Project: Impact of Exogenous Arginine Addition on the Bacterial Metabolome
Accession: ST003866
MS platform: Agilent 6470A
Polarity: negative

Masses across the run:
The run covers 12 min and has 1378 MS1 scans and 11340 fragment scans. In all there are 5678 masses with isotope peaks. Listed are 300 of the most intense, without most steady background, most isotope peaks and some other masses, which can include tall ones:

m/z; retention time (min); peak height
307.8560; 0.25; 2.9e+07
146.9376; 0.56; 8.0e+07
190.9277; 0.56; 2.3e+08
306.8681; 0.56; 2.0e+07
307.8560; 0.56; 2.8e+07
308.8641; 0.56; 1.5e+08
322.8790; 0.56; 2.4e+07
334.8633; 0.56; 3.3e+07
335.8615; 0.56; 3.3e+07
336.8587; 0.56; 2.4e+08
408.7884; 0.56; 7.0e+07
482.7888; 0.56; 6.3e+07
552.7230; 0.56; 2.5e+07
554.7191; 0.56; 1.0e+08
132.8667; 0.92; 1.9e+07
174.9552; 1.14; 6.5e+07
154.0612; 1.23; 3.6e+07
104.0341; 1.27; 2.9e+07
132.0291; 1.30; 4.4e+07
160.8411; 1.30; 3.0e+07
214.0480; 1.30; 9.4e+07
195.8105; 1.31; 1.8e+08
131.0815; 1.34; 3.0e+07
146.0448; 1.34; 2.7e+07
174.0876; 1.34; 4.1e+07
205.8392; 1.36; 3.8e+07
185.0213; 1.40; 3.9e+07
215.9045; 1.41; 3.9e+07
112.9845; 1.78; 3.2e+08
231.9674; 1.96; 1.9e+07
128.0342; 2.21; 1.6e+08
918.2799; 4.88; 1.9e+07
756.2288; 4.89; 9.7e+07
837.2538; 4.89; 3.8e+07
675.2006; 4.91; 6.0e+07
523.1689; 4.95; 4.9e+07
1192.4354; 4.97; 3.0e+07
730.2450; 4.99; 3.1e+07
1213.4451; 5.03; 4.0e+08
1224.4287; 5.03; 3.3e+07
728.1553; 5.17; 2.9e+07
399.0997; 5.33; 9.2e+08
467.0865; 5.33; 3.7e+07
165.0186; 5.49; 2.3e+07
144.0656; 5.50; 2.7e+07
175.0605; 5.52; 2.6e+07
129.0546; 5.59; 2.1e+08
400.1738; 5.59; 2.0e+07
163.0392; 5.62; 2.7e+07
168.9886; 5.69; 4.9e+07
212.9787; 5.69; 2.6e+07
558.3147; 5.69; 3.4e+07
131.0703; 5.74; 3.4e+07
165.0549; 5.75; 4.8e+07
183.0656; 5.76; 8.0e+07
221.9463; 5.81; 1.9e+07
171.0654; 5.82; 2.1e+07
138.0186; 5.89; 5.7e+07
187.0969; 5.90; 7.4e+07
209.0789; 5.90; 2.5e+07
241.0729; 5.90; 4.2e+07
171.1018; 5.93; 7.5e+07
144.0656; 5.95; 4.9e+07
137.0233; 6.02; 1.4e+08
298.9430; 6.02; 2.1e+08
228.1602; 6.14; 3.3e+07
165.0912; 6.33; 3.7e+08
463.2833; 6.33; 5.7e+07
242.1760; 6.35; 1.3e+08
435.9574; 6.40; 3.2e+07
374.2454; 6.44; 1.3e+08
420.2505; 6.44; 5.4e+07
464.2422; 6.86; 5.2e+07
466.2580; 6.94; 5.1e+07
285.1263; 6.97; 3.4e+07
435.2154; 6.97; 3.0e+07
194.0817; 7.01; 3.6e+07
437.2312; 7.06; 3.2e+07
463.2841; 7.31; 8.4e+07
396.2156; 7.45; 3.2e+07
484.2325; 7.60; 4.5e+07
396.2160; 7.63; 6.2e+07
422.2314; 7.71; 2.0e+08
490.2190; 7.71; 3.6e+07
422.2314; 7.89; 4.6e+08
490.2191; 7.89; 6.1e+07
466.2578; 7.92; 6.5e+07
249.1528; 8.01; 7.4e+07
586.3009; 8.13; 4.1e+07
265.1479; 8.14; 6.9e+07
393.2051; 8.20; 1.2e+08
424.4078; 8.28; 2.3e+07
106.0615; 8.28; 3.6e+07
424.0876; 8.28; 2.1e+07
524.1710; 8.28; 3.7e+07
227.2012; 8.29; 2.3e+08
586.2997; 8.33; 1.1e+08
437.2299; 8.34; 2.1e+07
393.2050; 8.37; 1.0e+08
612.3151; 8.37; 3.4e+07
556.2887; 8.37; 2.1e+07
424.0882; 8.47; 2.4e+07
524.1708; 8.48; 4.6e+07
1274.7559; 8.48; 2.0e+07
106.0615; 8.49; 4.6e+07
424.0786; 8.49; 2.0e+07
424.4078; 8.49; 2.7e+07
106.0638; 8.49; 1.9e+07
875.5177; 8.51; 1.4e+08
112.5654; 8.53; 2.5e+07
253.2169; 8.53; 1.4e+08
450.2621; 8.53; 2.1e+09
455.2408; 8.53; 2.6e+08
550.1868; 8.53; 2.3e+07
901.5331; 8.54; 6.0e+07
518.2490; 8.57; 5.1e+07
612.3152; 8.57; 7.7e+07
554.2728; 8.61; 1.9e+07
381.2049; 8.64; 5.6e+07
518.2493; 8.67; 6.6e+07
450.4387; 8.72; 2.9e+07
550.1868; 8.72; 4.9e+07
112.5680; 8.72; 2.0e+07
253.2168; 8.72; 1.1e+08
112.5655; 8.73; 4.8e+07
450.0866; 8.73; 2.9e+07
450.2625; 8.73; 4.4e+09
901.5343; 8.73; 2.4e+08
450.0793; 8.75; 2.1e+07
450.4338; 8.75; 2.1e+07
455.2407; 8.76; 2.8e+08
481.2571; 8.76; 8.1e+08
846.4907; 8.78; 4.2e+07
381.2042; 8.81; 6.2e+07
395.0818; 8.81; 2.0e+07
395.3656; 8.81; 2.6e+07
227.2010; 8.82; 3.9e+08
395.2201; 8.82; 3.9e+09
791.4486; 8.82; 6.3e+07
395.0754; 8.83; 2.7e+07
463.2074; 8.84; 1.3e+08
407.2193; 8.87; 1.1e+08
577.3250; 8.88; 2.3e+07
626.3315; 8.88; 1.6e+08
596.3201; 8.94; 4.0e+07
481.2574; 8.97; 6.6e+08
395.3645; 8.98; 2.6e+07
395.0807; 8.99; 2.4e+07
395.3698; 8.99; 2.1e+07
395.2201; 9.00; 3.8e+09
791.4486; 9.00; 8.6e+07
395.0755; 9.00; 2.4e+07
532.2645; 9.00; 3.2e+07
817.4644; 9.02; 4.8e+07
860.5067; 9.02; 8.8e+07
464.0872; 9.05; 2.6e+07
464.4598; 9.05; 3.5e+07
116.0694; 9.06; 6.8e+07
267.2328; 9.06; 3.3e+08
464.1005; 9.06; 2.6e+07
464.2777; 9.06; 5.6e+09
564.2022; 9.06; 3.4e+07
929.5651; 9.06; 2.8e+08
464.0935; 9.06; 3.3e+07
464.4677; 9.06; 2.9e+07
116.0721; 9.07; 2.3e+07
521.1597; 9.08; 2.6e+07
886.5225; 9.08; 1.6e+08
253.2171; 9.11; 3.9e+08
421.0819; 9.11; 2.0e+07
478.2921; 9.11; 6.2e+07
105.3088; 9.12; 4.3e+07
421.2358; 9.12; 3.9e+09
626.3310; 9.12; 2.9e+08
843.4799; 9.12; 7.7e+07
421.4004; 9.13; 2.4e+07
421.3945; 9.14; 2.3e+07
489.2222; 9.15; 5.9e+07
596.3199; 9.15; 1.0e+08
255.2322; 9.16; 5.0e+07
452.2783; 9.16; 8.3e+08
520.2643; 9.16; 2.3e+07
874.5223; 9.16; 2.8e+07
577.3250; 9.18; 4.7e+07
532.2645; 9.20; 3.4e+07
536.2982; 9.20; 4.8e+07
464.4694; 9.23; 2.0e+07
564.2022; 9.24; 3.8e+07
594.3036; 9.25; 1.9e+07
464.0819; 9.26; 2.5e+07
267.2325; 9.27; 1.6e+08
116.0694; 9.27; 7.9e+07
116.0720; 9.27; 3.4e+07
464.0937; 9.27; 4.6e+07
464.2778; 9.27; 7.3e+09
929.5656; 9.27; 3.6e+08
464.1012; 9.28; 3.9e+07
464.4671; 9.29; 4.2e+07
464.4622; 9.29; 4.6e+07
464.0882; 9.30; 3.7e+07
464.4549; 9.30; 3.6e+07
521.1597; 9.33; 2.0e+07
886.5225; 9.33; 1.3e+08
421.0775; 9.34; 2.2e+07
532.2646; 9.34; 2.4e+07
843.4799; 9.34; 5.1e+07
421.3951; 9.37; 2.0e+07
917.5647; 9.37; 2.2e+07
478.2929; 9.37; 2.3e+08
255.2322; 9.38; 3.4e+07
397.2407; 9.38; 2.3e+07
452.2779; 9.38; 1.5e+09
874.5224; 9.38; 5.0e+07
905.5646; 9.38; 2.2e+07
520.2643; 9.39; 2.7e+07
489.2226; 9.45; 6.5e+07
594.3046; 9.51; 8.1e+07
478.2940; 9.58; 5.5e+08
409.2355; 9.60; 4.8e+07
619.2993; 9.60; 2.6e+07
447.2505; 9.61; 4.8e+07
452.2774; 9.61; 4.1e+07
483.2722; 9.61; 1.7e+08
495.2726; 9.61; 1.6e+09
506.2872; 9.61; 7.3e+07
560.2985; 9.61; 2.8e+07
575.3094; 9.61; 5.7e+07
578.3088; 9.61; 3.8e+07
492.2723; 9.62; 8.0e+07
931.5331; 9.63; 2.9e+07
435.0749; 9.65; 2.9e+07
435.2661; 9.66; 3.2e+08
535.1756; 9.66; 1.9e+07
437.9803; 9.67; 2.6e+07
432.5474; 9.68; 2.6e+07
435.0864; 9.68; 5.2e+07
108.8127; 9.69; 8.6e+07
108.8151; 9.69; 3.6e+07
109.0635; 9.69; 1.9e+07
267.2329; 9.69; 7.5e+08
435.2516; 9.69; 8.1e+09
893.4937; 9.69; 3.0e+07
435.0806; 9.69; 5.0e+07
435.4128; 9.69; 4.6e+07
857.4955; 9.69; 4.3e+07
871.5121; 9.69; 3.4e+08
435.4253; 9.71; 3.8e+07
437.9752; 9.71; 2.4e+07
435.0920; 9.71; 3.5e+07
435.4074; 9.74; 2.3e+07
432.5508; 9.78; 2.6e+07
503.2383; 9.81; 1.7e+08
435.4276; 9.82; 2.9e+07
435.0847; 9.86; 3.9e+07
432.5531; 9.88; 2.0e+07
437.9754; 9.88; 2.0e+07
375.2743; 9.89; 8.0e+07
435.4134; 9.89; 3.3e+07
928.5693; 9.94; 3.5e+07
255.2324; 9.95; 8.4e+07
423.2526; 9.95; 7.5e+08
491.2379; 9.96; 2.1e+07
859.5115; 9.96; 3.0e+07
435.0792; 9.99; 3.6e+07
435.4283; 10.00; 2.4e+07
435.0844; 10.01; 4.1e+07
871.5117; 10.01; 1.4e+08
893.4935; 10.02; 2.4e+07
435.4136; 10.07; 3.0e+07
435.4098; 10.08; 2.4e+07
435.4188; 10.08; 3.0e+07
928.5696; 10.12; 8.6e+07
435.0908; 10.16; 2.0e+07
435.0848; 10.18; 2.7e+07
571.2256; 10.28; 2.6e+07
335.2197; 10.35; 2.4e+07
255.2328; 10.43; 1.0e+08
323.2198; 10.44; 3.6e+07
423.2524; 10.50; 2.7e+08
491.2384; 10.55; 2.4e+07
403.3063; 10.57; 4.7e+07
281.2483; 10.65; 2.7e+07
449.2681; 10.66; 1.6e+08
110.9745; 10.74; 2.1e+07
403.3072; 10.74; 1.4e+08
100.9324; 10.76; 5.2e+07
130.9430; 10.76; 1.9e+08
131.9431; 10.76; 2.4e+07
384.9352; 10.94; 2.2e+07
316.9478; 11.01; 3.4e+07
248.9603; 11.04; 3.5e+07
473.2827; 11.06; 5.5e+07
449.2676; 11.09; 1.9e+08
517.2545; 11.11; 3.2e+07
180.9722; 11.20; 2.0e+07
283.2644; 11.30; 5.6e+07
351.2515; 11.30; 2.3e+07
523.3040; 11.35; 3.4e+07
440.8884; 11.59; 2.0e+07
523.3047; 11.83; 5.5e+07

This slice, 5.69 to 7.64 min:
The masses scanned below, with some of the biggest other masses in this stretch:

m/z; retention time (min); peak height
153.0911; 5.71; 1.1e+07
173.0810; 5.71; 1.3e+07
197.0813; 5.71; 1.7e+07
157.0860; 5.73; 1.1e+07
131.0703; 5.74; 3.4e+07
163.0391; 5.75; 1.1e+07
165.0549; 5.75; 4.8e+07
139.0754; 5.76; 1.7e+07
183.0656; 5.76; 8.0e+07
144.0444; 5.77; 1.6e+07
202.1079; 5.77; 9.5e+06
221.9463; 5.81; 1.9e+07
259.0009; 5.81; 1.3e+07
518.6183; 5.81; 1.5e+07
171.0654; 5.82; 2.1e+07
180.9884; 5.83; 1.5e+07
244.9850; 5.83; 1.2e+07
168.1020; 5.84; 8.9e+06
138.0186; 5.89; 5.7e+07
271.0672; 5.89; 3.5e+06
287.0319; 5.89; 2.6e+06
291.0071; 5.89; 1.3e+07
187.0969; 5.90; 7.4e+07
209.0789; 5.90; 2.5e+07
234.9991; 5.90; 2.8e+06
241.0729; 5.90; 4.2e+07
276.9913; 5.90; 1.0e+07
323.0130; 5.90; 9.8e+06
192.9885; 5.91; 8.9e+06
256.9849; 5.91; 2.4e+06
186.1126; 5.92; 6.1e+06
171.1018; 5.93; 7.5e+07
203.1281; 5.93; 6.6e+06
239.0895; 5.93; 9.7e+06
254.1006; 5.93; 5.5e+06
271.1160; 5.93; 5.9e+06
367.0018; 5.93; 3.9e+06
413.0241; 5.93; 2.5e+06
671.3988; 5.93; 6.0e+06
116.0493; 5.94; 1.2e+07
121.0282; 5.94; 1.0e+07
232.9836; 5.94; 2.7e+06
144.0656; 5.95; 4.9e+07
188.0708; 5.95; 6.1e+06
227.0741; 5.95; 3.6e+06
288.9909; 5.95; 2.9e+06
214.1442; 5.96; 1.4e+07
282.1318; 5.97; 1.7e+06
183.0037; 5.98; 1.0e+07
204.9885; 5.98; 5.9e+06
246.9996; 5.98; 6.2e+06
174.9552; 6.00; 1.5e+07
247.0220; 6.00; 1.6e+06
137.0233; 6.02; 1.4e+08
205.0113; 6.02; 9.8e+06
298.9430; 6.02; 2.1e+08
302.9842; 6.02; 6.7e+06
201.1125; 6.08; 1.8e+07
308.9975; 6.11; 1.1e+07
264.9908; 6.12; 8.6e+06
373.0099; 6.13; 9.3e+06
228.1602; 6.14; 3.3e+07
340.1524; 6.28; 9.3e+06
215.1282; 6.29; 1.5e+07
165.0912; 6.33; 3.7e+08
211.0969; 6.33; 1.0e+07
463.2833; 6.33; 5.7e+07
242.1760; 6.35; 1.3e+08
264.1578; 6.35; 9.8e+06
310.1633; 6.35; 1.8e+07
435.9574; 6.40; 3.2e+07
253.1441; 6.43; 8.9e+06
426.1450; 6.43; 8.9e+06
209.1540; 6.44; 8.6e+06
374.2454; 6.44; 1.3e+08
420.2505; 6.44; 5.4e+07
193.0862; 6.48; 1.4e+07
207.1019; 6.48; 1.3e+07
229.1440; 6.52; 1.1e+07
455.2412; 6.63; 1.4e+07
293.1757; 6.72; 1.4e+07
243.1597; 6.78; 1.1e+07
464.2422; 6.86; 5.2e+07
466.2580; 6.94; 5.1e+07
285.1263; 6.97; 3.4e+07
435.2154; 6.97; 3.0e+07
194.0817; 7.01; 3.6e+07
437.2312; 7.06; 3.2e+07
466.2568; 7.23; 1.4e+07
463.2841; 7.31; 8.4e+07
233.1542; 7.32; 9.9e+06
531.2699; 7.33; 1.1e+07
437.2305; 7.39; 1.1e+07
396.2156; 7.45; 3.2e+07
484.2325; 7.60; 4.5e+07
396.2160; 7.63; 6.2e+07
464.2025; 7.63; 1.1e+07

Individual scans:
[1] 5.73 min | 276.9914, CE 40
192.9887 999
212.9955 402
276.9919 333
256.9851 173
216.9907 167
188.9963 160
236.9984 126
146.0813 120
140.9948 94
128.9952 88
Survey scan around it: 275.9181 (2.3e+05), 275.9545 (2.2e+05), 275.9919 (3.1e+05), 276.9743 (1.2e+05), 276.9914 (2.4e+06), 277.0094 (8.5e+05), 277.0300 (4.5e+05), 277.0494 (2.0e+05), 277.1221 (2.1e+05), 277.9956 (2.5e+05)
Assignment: Mass differences fit HF to 256.9851.

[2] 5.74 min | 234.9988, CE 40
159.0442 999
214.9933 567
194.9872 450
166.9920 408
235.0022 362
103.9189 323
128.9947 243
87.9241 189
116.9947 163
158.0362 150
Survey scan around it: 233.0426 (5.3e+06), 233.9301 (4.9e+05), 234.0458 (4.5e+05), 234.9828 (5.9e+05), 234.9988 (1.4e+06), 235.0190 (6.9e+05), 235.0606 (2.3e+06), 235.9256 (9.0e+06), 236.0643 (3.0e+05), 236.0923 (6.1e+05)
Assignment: Tentative composition C7H2F7O-. Another ion of the same compound would help confirm this. Much of the strong signal is not assigned to this ion. The spectrum may be mixed.

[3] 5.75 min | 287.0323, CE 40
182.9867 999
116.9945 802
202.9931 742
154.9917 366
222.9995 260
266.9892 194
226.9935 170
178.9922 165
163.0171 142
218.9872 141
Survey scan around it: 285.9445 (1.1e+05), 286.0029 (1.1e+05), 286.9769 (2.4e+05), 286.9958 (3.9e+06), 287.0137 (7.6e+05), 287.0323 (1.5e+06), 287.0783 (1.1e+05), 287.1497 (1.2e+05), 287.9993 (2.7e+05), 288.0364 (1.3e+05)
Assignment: Tentative composition C12H12ClO6-. Another ion of the same compound would help confirm this. The spectrum may be mixed.

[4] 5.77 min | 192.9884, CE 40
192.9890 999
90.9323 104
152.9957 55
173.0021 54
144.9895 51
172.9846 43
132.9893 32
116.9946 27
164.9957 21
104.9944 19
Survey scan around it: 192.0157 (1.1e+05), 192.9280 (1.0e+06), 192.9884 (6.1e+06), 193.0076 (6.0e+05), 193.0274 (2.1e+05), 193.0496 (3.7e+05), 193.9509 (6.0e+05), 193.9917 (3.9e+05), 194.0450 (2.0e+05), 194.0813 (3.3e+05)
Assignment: Tentative composition C5F7-. Another ion of the same compound would help confirm this.

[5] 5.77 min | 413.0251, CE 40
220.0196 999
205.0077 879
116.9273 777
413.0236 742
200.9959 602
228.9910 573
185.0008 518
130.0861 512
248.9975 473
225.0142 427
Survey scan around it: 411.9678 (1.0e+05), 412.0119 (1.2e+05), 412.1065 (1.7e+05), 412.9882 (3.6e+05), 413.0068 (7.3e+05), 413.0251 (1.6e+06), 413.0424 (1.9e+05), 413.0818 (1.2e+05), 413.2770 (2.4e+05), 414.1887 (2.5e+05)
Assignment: Likely metal adduct ion. (p = 0.53) The spectrum may be mixed.

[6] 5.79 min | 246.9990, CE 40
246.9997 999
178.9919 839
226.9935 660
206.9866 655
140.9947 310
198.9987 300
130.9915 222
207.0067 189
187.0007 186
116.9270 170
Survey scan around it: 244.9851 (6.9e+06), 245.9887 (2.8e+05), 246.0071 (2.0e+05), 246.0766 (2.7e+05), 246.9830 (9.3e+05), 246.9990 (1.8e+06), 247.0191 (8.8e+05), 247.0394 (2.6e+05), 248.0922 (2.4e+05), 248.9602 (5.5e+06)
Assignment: C8H2F7O-; most likely C8H3F7O as [M-H]-. No structure assigned. The spectrum may be mixed.

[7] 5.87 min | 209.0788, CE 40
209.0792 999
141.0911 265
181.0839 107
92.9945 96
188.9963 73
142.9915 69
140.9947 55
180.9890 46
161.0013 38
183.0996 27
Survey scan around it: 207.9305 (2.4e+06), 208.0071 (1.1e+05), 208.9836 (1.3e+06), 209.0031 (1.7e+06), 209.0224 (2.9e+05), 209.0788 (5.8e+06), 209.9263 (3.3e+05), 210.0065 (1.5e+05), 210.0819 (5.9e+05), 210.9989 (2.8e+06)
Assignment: Mass differences fit CO to 181.0839. C9H14NaO4-; most likely C9H16O4 as [M+Na-2H]-. No structure assigned. Another ion of the same compound would help confirm this. (p = 0.84)

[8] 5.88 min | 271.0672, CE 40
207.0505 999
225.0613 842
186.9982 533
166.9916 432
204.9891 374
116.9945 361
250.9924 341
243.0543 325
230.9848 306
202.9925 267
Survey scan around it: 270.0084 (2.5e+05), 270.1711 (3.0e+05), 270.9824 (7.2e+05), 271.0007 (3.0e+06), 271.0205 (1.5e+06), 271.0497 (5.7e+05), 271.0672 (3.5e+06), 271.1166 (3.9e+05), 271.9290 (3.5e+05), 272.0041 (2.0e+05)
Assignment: Mass differences fit CH2O2 to 225.0613, CH2O2 + H2O to 207.0505. Formula candidates: C9H11N4O6- 0.18. The spectrum may be mixed.

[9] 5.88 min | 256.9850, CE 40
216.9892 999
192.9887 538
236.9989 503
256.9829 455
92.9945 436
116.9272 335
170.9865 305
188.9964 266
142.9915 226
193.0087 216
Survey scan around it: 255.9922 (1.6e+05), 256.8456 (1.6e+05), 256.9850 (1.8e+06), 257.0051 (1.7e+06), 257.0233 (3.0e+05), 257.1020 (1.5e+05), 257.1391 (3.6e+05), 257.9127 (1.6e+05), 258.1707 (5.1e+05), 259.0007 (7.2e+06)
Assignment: Unknown. The spectrum may be mixed.

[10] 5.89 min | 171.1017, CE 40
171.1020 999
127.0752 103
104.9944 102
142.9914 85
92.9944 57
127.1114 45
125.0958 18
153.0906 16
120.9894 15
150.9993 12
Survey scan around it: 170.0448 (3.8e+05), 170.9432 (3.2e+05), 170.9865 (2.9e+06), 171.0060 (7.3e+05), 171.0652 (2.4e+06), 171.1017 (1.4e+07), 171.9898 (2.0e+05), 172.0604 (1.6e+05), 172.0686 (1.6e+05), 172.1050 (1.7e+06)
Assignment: Mass differences fit H2O to 153.0906, CO2 to 127.1114, CH2O2 to 125.0958. Assigned ions: 127.1114 C8H15O-, 127.0752 C7H11O2-. Tentative composition C9H15O3-.

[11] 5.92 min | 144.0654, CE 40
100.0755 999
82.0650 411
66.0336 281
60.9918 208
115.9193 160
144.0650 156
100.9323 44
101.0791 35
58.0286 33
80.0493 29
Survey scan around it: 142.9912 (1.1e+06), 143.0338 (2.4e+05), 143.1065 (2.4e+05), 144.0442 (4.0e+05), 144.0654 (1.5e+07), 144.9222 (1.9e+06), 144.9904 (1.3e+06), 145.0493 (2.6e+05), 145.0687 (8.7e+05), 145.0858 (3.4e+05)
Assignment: Ion formula C6H10NO3-; adduct and structure open. (p = 1.00)

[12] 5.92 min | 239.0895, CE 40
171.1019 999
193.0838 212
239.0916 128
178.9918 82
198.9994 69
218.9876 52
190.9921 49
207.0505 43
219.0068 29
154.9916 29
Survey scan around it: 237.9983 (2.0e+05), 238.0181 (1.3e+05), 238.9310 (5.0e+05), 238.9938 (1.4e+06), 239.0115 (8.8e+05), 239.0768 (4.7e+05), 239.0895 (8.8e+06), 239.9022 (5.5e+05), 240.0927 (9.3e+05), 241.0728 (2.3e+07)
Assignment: Mass differences fit CH2O2 to 193.0838. Tentative composition C10H16NaO5-. Another ion of the same compound would help confirm this. (p = 0.85)

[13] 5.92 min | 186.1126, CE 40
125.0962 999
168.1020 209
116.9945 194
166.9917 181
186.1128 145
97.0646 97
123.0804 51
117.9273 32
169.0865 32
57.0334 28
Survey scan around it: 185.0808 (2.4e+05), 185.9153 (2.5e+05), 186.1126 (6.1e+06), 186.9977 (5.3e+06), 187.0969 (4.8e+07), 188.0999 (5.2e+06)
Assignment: Assigned ions: 168.1020 C9H14NO2-, 125.0962 C8H13O-, 123.0804 C8H11O-, 97.0646 C6H9O-. Ion formula C9H16NO3-; adduct and structure open. (p = 0.92)

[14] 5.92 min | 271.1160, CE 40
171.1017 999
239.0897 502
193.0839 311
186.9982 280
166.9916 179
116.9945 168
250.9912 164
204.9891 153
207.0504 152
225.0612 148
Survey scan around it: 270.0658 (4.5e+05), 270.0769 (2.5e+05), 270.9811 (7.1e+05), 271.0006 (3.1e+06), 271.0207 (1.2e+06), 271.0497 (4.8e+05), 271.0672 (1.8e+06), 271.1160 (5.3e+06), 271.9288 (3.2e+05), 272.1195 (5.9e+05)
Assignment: Ion formula C11H20NaO6-; adduct and structure open. Another ion of the same compound would help confirm this. (p = 0.95)

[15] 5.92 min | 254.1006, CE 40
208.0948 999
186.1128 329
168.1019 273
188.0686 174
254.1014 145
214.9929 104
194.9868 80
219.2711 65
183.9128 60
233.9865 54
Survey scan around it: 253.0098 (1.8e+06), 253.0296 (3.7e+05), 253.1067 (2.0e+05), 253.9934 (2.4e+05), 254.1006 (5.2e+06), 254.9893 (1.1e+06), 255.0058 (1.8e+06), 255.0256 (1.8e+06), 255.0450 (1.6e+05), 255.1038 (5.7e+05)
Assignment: Mass differences fit CH2O2 to 208.0948. Tentative composition C10H17NNaO5-. Another ion of the same compound would help confirm this. (p = 0.87)

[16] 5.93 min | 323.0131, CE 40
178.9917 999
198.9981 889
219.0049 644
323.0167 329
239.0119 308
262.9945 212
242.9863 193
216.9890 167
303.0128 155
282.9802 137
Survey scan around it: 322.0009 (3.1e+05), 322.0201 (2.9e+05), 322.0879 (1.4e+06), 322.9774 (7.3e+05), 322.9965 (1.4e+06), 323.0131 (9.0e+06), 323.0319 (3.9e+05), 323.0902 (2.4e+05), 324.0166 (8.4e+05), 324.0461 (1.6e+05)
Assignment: Assigned ions: 282.9802 C5H7F3O8P-, 216.9890 C7H6O6P-, 198.9981 C2H7F3O5P-, 178.9917 C2H6F2O5P-. The ion is best explained as C8H11F3O8P-.

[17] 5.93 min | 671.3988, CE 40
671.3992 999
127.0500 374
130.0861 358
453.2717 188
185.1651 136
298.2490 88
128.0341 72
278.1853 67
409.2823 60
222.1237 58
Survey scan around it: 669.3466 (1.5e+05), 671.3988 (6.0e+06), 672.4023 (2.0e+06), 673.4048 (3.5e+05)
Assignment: Unknown.

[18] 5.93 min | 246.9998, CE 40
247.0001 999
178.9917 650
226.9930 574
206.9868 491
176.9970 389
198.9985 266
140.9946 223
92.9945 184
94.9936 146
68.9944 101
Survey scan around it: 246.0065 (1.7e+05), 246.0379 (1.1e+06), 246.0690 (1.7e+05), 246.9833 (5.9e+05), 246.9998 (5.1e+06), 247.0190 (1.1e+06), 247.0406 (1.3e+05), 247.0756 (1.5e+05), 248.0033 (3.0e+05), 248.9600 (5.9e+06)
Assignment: Peaks explained: 226.9930 C8HF6O-, 176.9970 C7HF4O-, 92.9945 C3F3-, 68.9944 CF3-. Ion formula C8H2F7O-; adduct and structure open. (p = 0.95)

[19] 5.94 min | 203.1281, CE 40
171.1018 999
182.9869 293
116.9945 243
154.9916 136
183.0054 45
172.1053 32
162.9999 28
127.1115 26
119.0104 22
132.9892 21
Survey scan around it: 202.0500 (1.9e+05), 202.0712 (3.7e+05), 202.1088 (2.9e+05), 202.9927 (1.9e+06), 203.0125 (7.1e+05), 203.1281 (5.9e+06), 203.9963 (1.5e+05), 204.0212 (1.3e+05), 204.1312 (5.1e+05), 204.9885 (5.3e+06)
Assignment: Mass differences fit CH4O to 171.1018. C10H19O4-; most likely C10H20O4 as [M-H]-. No structure assigned. (p = 0.90)

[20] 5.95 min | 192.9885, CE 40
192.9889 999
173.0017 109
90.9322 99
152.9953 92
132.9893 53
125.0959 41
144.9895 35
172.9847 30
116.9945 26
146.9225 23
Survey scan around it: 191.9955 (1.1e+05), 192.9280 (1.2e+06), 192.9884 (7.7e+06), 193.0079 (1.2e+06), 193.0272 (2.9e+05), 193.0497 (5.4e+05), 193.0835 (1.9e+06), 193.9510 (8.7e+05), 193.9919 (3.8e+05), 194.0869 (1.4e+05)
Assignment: Tentative composition C5F7-. Another ion of the same compound would help confirm this.

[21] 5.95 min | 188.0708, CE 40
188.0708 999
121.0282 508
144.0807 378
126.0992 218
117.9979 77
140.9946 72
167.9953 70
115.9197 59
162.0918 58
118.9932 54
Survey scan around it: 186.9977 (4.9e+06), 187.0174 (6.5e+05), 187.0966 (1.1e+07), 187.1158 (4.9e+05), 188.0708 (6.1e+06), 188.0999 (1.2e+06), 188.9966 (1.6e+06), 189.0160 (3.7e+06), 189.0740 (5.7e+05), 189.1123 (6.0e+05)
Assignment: Mass differences fit CO2 to 144.0807. Assigned product ions: 144.0807 C10H10N-, 121.0282 C7H5O2-. Tentative composition C11H10NO2-. (p = 0.72)

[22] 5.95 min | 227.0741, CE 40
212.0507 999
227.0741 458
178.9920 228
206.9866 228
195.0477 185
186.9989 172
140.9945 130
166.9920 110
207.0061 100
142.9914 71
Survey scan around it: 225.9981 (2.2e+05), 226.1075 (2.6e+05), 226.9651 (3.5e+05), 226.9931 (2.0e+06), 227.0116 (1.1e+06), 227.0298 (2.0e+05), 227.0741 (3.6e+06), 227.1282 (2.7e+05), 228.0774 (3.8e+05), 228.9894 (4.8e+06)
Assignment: Formula candidates: C11H15O3S- 0.20. The spectrum may be mixed.

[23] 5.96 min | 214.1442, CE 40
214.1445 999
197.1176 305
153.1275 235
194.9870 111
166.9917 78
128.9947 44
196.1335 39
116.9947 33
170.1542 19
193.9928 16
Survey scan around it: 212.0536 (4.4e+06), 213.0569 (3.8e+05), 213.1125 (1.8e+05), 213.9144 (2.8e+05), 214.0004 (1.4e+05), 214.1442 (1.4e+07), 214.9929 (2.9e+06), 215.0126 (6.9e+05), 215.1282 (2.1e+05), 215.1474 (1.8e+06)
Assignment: Mass differences fit NH3 to 197.1176, H2O to 196.1335. Fragment formulas: 197.1176 C11H17O3-, 196.1335 C11H18NO2-, 170.1542 C10H20NO-, 153.1275 C10H17O-. Tentative composition C11H20NO3-. (p = 0.68)

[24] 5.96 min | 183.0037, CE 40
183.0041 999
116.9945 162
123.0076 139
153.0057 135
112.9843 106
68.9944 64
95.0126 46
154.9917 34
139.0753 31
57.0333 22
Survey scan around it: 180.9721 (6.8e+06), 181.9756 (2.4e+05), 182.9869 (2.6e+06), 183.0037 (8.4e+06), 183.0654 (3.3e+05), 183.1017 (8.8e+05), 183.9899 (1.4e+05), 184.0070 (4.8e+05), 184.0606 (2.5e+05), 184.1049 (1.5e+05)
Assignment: Ion formula C6H3N2O5-; adduct and structure open.

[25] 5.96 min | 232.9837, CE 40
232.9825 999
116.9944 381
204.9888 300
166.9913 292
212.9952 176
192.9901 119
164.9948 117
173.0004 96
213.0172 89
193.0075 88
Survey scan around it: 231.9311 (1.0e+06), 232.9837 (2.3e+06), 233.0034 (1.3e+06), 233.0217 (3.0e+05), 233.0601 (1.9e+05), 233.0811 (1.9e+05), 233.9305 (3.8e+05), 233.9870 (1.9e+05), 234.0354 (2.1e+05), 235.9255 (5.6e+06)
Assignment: Mass differences fit CO to 204.9888. Fragment formulas: 204.9888 C6F7-, 166.9913 C6F5-, 116.9944 C5F3-. Tentative composition C7F7O-.

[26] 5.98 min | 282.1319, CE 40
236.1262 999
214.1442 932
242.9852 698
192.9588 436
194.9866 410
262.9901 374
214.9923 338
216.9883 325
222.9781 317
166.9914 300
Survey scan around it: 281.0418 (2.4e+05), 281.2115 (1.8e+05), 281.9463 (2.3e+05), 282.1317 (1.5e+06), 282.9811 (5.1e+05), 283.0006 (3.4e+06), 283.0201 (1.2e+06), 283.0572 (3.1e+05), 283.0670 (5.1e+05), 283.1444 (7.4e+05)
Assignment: Mass differences fit CH2O2 to 236.1262. Tentative composition C12H21NNaO5-. Another ion of the same compound would help confirm this. Much of the strong signal is not assigned to this ion.

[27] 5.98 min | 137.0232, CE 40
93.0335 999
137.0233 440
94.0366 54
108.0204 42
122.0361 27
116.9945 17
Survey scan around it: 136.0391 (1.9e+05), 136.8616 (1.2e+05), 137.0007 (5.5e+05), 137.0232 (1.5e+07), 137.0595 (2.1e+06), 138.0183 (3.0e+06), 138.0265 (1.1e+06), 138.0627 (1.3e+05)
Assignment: Mass differences fit CO2 to 93.0335. Tentatively Salicylic acid, O=C(O)c1ccccc1O (C7H6O3, [M-H]-). (p = 0.52).
Ranked candidates for C7H6O3 [M-H]-:
Salicylic acid, O=C(O)c1ccccc1O (52%)
4-Hydroxybenzoic acid, O=C(O)c1ccc(O)cc1 (18%)
O=C(O)C1=CC(=CO)C=C1 (5%)
not listed (25%)

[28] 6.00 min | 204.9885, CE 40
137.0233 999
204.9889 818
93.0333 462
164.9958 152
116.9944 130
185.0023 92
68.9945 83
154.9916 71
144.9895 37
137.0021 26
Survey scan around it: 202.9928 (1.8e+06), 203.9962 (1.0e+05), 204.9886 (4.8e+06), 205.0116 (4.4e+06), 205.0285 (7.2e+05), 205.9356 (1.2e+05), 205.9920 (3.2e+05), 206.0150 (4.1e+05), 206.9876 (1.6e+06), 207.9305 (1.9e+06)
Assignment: Tentative composition C6F7-. Another ion of the same compound would help confirm this. Much of the strong signal is not assigned to this ion. The spectrum may be mixed.

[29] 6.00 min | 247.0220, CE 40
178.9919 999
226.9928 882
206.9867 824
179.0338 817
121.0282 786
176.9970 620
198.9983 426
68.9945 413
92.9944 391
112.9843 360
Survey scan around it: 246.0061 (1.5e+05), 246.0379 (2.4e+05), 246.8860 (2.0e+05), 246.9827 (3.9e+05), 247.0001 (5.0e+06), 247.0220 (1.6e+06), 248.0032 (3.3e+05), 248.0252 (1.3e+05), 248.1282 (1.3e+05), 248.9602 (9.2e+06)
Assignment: Tentative composition C10H6F3O4-. The spectrum may be mixed.

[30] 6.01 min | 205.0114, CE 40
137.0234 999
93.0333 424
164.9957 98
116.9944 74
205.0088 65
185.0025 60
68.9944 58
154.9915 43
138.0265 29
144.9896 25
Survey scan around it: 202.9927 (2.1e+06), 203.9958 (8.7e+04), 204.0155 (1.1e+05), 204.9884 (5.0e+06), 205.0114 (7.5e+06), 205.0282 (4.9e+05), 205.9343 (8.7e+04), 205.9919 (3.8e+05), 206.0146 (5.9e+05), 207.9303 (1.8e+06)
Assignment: Elutes with scan 27, and together they fit one molecule, C7H6O3, as [M-H]- there and [M-H+HCOONa]- here. The ion is then C8H6NaO5-.

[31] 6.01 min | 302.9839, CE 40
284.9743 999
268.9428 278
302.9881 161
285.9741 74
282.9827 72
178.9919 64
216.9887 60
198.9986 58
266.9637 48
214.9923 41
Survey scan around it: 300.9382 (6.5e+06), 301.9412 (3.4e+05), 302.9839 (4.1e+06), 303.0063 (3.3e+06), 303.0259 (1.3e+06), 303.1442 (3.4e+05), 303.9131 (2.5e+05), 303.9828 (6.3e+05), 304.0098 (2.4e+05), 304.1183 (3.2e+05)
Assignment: Likely inorganic or metal-containing ion. (p = 0.80) The spectrum may be mixed.

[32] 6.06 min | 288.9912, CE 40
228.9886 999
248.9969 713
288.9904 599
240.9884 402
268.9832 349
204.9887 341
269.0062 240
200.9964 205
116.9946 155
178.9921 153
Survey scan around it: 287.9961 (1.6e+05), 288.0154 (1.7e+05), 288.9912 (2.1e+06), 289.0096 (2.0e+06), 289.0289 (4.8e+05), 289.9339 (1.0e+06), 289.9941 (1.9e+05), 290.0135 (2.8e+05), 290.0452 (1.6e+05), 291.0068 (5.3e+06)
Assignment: Probably not a sample metabolite as such: copper adduct ion, CuC12H11O3Na-. (p = 0.68) The spectrum may be mixed.

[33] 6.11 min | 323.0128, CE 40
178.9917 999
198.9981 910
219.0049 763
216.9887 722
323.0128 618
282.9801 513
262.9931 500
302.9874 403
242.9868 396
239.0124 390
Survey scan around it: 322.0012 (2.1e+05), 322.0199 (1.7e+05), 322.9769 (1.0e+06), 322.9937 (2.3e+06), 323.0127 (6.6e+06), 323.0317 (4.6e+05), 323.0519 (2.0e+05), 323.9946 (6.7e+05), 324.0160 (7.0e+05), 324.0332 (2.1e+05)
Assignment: Fragment formulas: 198.9981 C2H7F3O5P-, 178.9917 C2H6F2O5P-. Formula only (level 4): ion C8H11F3O8P-; adduct uncertain.

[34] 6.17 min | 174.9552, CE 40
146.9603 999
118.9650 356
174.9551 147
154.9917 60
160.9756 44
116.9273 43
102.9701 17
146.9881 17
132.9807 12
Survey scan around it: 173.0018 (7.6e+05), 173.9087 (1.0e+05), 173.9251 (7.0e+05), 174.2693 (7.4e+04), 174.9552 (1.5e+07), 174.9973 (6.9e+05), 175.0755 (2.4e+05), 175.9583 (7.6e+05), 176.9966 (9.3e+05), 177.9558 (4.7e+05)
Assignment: Likely inorganic or metal-containing ion. A better scan would help confirm this. (p = 0.78)

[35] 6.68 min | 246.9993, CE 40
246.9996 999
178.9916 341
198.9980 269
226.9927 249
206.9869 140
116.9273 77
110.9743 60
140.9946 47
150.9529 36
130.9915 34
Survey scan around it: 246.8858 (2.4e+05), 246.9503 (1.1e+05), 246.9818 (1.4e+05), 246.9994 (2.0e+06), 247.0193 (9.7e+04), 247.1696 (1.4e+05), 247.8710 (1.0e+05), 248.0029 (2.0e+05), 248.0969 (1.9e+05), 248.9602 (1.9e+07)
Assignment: Mass differences fit HF to 226.9927. Tentative composition C8H2F7O-. A better scan would help confirm this. (p = 0.70)

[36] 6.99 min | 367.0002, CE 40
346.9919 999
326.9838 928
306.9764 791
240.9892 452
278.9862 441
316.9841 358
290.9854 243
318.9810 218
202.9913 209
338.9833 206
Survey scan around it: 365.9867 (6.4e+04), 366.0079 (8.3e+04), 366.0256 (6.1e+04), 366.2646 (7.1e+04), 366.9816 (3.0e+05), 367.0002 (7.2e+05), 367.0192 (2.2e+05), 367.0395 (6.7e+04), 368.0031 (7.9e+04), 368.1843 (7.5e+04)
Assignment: Mass differences fit HF to 346.9919, C2H4O2 to 306.9764.

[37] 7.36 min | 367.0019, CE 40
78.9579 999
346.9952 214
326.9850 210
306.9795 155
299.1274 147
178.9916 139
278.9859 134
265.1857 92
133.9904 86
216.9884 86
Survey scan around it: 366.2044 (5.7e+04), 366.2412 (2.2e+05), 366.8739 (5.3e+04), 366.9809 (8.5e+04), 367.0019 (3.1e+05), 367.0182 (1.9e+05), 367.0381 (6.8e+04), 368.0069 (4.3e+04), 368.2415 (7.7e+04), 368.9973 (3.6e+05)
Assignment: Not annotated. The spectrum may be mixed.

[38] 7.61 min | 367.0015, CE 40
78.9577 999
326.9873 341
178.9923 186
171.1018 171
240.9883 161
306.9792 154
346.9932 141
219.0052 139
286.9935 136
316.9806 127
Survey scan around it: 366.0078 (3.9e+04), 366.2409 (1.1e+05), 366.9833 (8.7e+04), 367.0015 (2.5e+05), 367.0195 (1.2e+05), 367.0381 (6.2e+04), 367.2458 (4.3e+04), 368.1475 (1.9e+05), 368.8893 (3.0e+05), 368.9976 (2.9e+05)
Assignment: Unknown. The spectrum may be mixed.

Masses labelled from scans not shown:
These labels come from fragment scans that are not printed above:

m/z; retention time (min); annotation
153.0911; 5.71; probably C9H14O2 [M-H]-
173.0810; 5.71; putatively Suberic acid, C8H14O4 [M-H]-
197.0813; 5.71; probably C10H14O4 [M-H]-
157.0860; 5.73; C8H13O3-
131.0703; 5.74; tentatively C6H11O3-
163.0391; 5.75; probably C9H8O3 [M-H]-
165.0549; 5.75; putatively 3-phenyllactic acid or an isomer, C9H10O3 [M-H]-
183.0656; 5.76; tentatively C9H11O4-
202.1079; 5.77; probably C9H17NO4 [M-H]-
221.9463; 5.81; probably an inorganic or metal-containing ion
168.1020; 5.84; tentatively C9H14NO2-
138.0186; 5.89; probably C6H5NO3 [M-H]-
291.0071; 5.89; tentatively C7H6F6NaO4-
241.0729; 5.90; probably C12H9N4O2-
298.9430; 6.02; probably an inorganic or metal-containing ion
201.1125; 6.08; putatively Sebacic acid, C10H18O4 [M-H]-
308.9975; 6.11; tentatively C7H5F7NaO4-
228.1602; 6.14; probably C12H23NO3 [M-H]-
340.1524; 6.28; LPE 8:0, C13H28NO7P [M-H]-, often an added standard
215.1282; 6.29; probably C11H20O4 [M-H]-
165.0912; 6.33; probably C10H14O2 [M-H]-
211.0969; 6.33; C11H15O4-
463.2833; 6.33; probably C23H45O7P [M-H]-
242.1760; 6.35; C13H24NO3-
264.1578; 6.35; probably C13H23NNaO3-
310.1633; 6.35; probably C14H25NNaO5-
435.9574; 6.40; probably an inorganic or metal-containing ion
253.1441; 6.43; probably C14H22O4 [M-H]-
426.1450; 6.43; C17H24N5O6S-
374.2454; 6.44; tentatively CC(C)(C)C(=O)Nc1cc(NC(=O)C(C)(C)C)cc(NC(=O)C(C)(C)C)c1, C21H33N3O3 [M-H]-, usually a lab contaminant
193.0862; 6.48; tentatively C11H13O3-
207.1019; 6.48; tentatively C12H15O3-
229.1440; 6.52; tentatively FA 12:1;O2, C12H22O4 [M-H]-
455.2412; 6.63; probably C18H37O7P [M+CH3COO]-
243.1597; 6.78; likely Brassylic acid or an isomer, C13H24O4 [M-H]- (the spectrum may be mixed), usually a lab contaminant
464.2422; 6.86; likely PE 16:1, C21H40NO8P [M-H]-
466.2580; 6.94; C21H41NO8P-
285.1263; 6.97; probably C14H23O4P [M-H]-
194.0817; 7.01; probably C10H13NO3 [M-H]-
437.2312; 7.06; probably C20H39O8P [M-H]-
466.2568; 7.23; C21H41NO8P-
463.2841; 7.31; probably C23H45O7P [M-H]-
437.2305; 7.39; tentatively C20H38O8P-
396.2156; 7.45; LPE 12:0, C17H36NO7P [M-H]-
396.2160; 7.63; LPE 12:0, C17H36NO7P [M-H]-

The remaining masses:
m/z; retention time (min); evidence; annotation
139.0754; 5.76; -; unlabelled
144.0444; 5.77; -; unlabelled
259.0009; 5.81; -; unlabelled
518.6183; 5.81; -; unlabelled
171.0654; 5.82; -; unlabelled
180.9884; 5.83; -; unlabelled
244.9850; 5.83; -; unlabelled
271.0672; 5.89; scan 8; unlabelled
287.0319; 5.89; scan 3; tentatively C12H12ClO6- (the spectrum may be mixed)
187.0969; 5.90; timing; probably [M-H]- of the molecule that gives 209.0789 (C9H16O4)
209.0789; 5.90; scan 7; probably C9H16O4 [M+Na-2H]-
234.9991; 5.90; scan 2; tentatively C7H2F7O- (the spectrum may be mixed)
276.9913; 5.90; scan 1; unlabelled
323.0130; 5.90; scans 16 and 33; C8H11F3O8P-
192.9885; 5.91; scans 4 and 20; tentatively C5F7-
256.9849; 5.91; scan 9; unlabelled
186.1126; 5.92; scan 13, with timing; C9H16NO3-, probably an in-source fragment of the molecule that gives 254.1006 (tentatively C10H17NNaO5-)
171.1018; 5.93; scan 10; tentatively C9H15O3-
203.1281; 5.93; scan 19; probably C10H20O4 [M-H]-
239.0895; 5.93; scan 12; tentatively C10H16NaO5-
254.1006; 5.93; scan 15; tentatively C10H17NNaO5-
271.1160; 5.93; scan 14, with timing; probably [M-H+HCOONa]- of the molecule that gives 203.1281 (C10H20O4)
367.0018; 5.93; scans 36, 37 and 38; unlabelled
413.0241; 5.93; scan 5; probably a metal adduct ion
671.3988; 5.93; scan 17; unlabelled
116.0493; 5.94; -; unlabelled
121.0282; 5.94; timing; probably an in-source fragment of the molecule that gives 188.0708 (tentatively C11H10NO2-)
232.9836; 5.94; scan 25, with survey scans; probably an isotope peak of 230.9881, and not the ion that its scan alone suggests
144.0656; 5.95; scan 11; C6H10NO3-
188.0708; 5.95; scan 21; tentatively C11H10NO2-
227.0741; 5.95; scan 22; unlabelled
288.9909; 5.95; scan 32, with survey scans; probably an isotope peak of 286.9942
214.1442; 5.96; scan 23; tentatively C11H20NO3-
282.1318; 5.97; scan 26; tentatively C12H21NNaO5- (the spectrum may be mixed)
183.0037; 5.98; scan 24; probably C6H3N2O5-
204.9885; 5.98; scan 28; tentatively C6F7- (the spectrum may be mixed)
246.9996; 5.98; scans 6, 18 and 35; probably C8H3F7O [M-H]- (the spectrum may be mixed)
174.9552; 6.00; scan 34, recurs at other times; probably an inorganic or metal-containing ion (perhaps background, or a peak's tail)
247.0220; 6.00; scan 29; tentatively C10H6F3O4- (the spectrum may be mixed)
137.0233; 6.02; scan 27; tentatively Salicylic acid, C7H6O3 [M-H]-
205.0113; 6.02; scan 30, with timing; probably [M-H+HCOONa]- of the molecule that gives 137.0233 (tentatively Salicylic acid)
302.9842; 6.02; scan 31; probably an inorganic or metal-containing ion
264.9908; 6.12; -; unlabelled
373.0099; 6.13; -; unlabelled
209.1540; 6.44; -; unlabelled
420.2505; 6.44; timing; probably [M+HCOO]- of the molecule that gives 374.2454 (C21H33N3O3), usually a lab contaminant
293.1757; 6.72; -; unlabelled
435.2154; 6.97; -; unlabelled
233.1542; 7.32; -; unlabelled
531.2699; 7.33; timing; probably [M-H+HCOONa]- of the molecule that gives 463.2841 (C23H45O7P)
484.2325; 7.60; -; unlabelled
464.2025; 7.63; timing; probably [M-H+HCOONa]- of the molecule that gives 396.2160 (LPE 12:0)

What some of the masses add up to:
- At 5.90 min, 2 masses probably come from one molecule, C9H16O4: 209.0789 [M+Na-2H]- and 187.0969 [M-H]-.
- At 5.93 min, 2 masses probably come from one molecule, C10H20O4: 203.1281 [M-H]- and 271.1160 [M-H+HCOONa]-.
- At 6.02 min, 2 masses probably come from one molecule, tentatively Salicylic acid (C7H6O3): 137.0233 [M-H]- and 205.0113 [M-H+HCOONa]-.
- At 6.44 min, 2 masses probably come from one molecule, tentatively CC(C)(C)C(=O)Nc1cc(NC(=O)C(C)(C)C)cc(NC(=O)C(C)(C)C)c1 (C21H33N3O3), usually a lab contaminant: 374.2454 [M-H]- and 420.2505 [M+HCOO]-.
- At 7.31 min, 2 masses probably come from one molecule, C23H45O7P: 463.2841 [M-H]- and 531.2699 [M-H+HCOONa]-.
- At 7.63 min, 2 masses probably come from one molecule, LPE 12:0 (C17H36NO7P): 396.2160 [M-H]- and 464.2025 [M-H+HCOONa]-.